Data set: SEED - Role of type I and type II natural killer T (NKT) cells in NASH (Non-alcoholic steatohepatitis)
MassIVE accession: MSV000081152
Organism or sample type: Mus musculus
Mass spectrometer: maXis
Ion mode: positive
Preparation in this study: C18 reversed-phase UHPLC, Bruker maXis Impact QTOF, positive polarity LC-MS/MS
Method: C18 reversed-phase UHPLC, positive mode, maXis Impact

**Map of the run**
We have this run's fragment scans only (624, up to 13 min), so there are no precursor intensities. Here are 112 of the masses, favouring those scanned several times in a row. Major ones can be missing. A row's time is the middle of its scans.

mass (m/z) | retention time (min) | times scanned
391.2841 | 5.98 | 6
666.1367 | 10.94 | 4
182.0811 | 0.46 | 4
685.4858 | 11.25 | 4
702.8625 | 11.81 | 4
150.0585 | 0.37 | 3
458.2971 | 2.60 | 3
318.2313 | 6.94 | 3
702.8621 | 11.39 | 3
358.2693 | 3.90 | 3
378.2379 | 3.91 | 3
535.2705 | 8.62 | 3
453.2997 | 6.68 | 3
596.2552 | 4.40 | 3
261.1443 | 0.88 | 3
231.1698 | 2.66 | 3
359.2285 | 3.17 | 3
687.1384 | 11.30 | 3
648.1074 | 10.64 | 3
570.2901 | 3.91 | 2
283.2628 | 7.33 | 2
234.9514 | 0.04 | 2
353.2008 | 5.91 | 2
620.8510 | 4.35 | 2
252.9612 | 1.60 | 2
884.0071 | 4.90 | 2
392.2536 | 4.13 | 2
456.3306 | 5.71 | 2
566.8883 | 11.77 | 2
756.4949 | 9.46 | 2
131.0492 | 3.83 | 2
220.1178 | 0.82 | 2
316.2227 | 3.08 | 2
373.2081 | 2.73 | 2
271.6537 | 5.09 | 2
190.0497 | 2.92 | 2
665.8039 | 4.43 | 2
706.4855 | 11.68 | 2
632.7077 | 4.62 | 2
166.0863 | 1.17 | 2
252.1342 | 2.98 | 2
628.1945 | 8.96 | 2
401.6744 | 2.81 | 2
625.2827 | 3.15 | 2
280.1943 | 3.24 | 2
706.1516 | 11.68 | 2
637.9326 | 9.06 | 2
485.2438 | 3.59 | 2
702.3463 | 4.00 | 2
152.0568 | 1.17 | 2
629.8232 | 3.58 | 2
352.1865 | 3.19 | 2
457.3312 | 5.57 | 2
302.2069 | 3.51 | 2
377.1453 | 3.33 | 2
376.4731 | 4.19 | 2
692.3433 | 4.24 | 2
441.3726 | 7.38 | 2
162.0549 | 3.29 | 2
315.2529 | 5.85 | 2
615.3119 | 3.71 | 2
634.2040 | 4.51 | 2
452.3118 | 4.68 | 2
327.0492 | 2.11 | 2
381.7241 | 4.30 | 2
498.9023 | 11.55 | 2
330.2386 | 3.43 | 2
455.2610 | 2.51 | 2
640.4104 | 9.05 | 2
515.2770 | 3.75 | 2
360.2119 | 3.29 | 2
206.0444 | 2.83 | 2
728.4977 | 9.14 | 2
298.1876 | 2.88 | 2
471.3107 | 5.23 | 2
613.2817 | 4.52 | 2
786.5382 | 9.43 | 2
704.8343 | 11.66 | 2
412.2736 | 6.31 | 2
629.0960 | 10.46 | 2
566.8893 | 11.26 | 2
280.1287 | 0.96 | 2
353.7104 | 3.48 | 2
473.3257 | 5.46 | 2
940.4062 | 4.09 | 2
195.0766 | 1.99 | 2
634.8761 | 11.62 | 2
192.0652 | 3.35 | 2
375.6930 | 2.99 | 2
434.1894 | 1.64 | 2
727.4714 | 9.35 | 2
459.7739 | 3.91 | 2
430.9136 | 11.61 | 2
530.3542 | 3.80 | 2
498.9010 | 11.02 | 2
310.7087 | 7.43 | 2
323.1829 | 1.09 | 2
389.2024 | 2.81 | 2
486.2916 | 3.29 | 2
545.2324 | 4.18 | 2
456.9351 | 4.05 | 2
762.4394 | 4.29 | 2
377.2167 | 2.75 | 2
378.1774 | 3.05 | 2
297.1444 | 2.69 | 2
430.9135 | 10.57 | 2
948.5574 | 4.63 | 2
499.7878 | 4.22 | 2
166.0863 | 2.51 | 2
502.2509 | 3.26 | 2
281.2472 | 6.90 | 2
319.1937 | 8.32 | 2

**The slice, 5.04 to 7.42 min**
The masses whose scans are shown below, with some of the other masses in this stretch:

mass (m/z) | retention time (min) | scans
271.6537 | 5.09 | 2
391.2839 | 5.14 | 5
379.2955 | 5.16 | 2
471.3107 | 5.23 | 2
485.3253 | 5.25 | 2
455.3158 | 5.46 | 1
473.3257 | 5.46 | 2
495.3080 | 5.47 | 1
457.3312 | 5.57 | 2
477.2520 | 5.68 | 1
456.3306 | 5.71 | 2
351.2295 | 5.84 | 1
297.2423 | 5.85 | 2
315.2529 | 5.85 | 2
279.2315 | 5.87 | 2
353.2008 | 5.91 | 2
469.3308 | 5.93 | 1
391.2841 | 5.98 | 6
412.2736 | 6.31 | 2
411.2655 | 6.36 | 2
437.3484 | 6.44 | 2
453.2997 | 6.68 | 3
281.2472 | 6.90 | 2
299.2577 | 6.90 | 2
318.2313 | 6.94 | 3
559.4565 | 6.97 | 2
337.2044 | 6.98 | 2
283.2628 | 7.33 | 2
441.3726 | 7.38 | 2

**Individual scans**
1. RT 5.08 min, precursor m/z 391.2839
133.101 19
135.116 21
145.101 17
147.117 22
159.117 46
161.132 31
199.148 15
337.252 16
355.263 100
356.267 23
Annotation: Ion C24H39O4+, likely [M+H-H2O]+ of C24H40O5; structure open. Class: Steroids and steroid derivatives.
Possible structures (probability):
0.16 3alpha,12alpha-Dihydroxy-5beta-chol-8-en-24-oic Acid, CC(CCC(=O)O)C1CCC2C3=C(CC(O)C21C)C1(C)CCC(O)CC1CC3 as [M+H]+
0.10 cholic acid, CC(CCC(=O)O)C1CCC2C3C(O)CC4CC(O)CCC4(C)C3CC(O)C12C as [M+H-H2O]+
0.03 avicholic acid, CC(CCC(=O)O)C1C(O)CC2C3C(O)CC4CC(O)CCC4(C)C3CCC21C as [M+H-H2O]+
0.71 not listed
Assigned peaks:
355.263 C24H35O2+ loss of 2 H2O
199.148 C15H19+
161.132 C12H17+
159.117 C12H15+
147.117 C11H15+
145.101 C11H13+
135.116 C10H15+
133.101 C10H13+

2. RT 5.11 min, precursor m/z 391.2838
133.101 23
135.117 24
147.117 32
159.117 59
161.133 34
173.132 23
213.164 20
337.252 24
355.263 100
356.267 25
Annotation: Ion C24H39O4+, likely [M+H]+ of C24H38O4; structure open. Class: Steroids and steroid derivatives.
Possible structures (probability):
0.16 CC(CCC(=O)O)C1CCC2C3CC(=O)C4CC(O)CCC4(C)C3CCC12C as [M+H]+
0.06 3beta,7beta-Dihydroxychol-5-en-24-oic Acid, CC(CCC(=O)O)C1CCC2C3C(O)C=C4CC(O)CCC4(C)C3CCC12C as [M+H]+
0.04 Muricholic acid, CC(CCC(=O)O)C1CCC2C3C(O)C(O)C4CC(O)CCC4(C)C3CCC12C as [M+H-H2O]+
0.04 12alpha-hydroxy-3-oxo-5beta-cholan-24-oate, CC(CCC(=O)O)C1CCC2C3CCC4CC(=O)CCC4(C)C3CC(O)C12C as [M+H]+
0.70 not listed
Assigned peaks:
355.263 C24H35O2+ loss of 2 H2O
337.252 C24H33O+ loss of 3 H2O
213.164 C16H21+
173.132 C13H17+
161.133 C12H17+
159.117 C12H15+
147.117 C11H15+
135.117 C10H15+
133.101 C10H13+

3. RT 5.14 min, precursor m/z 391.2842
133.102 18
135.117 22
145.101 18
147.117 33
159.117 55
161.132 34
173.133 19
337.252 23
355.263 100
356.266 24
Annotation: Ion C24H39O4+, likely [M+H]+ of C24H38O4; structure open. Class: Steroids and steroid derivatives.
Possible structures (probability):
0.16 CC(CCC(=O)O)C1CCC2C3CC(=O)C4CC(O)CCC4(C)C3CCC12C as [M+H]+
0.06 3beta,7beta-Dihydroxychol-5-en-24-oic Acid, CC(CCC(=O)O)C1CCC2C3C(O)C=C4CC(O)CCC4(C)C3CCC12C as [M+H]+
0.04 Muricholic acid, CC(CCC(=O)O)C1CCC2C3C(O)C(O)C4CC(O)CCC4(C)C3CCC12C as [M+H-H2O]+
0.04 12alpha-hydroxy-3-oxo-5beta-cholan-24-oate, CC(CCC(=O)O)C1CCC2C3CCC4CC(=O)CCC4(C)C3CC(O)C12C as [M+H]+
0.70 not listed
Assigned peaks:
355.263 C24H35O2+ loss of 2 H2O
173.133 C13H17+
161.132 C12H17+
159.117 C12H15+
147.117 C11H15+
145.101 C11H13+
135.117 C10H15+
133.102 C10H13+

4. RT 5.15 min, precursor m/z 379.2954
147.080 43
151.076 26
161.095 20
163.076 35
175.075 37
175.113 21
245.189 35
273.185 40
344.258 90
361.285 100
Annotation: Ion C22H39N2O3+, likely [M+H]+ of C22H38N2O3; structure open.
Assigned peaks:
361.285 C22H37N2O2+ loss of H2O
344.258 C22H34NO2+ loss of H2O + NH3
245.189 C17H25O+
175.113 C12H15O+
175.075 C11H11O2+
163.076 C10H11O2+
161.095 C11H13O+
151.076 C9H11O2+
147.080 C10H11O+

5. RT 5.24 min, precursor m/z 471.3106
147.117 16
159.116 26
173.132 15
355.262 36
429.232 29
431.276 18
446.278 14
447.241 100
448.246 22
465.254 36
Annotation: The ion is C29H43O5+. A better scan would help confirm this. Much of the strong signal is not assigned to this ion.

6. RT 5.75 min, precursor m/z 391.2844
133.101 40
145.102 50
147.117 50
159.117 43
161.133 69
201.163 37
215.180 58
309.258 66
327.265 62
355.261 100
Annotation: Neutral formula C24H38O4 ([M+H]+); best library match 12-Ketolithocholic acid, SMILES CC(CCC(=O)O)C1CCC2C3CCC4CC(O)CCC4(C)C3CC(=O)C12C. (Lipids and lipid-like molecules / Steroids and steroid derivatives).
Assigned peaks:
309.258 C23H33+
215.180 C16H23+
201.163 C15H21+
161.133 C12H17+
159.117 C12H15+
147.117 C11H15+
145.102 C11H13+
133.101 C10H13+

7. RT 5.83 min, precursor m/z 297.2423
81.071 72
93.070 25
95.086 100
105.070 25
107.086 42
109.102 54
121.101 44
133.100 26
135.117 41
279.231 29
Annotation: The ion is C18H33O3+.
Assigned peaks:
135.117 C10H15+
121.101 C9H13+
109.102 C8H13+
107.086 C8H11+
105.070 C8H9+
95.086 C7H11+
93.070 C7H9+

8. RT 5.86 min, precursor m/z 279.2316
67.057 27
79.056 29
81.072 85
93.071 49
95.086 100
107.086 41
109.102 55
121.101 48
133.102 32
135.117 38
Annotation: The ion is C18H31O2+. Class: Fatty Acyls.
Assigned peaks:
135.117 C10H15+
133.102 C10H13+
121.101 C9H13+
109.102 C8H13+
107.086 C8H11+
95.086 C7H11+
93.071 C7H9+

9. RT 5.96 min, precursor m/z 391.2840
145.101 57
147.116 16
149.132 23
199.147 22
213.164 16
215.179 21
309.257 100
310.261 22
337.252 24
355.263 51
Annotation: Level 2: 12-Ketolithocholic acid | C24H38O4 | [M+H]+ | CC(CCC(=O)O)C1CCC2C3CCC4CC(O)CCC4(C)C3CC(=O)C12C.
Assigned peaks:
355.263 C24H35O2+ loss of 2 H2O
337.252 C24H33O+ loss of 3 H2O
309.257 C23H33+
215.179 C16H23+
213.164 C16H21+
149.132 C11H17+
147.116 C11H15+
145.101 C11H13+

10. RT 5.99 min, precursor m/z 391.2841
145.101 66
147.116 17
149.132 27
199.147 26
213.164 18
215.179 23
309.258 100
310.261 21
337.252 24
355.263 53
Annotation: C24H38O4, seen as [M+H]+. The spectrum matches 12-Ketolithocholic acid, CC(CCC(=O)O)C1CCC2C3CCC4CC(O)CCC4(C)C3CC(=O)C12C (MSI level 2). Class: Steroids and steroid derivatives.
Assigned peaks:
355.263 C24H35O2+ loss of 2 H2O
309.258 C23H33+
215.179 C16H23+
213.164 C16H21+
199.147 C15H19+
149.132 C11H17+
147.116 C11H15+
145.101 C11H13+

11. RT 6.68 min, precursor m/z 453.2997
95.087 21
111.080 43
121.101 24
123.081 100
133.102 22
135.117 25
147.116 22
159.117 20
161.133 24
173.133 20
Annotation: The ion is C29H41O4+.
Assigned peaks:
173.133 C13H17+
161.133 C12H17+
159.117 C12H15+
147.116 C11H15+
135.117 C10H15+
133.102 C10H13+
123.081 C8H11O+
121.101 C9H13+
111.080 C7H11O+

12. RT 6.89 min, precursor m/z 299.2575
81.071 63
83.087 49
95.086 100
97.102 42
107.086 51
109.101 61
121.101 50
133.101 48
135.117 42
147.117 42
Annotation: A weak lead: FA 18:1;O, C18H34O3, [M+H]+.
Assigned peaks:
147.117 C11H15+
135.117 C10H15+
133.101 C10H13+
121.101 C9H13+
109.101 C8H13+
107.086 C8H11+
97.102 C7H13+
95.086 C7H11+

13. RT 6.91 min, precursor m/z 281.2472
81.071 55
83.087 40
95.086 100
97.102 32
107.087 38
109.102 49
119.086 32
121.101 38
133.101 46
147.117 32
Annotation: Comes out with scan 12, and together they fit one molecule, C18H34O3, as [M+H]+ there and [M+H-H2O]+ here. So this ion is probably C18H33O2+.
Assigned peaks:
147.117 C11H15+
133.101 C10H13+
121.101 C9H13+
119.086 C9H11+
109.102 C8H13+
107.087 C8H11+
97.102 C7H13+
95.086 C7H11+

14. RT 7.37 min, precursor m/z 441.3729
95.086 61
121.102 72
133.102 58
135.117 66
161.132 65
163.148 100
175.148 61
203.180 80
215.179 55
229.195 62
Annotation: The ion is C30H49O2+. Class: Prenol lipids.
Assigned peaks:
229.195 C17H25+
215.179 C16H23+
203.180 C15H23+
175.148 C13H19+
163.148 C12H19+
161.132 C12H17+
135.117 C10H15+
133.102 C10H13+
121.102 C9H13+
95.086 C7H11+

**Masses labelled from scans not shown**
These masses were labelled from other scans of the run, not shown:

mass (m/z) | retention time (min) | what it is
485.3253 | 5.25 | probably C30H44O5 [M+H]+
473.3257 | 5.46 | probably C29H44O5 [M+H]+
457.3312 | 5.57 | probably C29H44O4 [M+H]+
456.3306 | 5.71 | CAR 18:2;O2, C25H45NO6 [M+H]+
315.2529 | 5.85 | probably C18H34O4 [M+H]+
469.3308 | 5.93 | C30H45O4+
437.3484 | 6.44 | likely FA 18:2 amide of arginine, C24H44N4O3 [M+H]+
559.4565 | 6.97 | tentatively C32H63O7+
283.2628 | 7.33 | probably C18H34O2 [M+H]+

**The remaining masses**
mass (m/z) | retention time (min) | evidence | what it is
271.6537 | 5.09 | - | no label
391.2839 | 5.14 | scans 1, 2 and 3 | probably C24H40O5 [M+H-H2O]+
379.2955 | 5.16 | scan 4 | probably C22H38N2O3 [M+H]+
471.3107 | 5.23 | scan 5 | probably C29H43O5+ (the spectrum may be mixed)
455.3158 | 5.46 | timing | probably [M+H-H2O]+ of the molecule that gives 473.3257 (C29H44O5)
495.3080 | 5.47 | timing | probably [M+Na]+ of the molecule that gives 473.3257 (C29H44O5)
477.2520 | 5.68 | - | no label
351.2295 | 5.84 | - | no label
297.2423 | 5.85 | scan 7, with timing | probably [M+H-H2O]+ of the molecule that gives 315.2529 (C18H34O4)
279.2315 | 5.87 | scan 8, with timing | probably [M+H-2H2O]+ of the molecule that gives 315.2529 (C18H34O4)
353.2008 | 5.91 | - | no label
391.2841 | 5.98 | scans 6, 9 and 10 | putatively 12-Ketolithocholic acid, C24H38O4 [M+H]+
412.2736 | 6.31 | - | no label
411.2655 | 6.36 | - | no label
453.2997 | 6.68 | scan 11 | C29H41O4+
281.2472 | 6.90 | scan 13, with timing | probably [M+H-H2O]+ of the molecule that gives 299.2577 (tentatively FA 18:1;O)
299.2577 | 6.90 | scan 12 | tentatively FA 18:1;O, C18H34O3 [M+H]+
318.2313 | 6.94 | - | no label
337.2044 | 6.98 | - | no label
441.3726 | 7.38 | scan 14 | C30H49O2+

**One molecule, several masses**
- At 5.46 min, 3 masses probably come from one molecule, C29H44O5: 473.3257 [M+H]+, 495.3080 [M+Na]+ and 455.3158 [M+H-H2O]+.
- At 5.85 min, 3 masses probably come from one molecule, C18H34O4: 315.2529 [M+H]+, 297.2423 [M+H-H2O]+ and 279.2315 [M+H-2H2O]+.
- At 6.90 min, 2 masses probably come from one molecule, tentatively FA 18:1;O (C18H34O3): 299.2577 [M+H]+ and 281.2472 [M+H-H2O]+.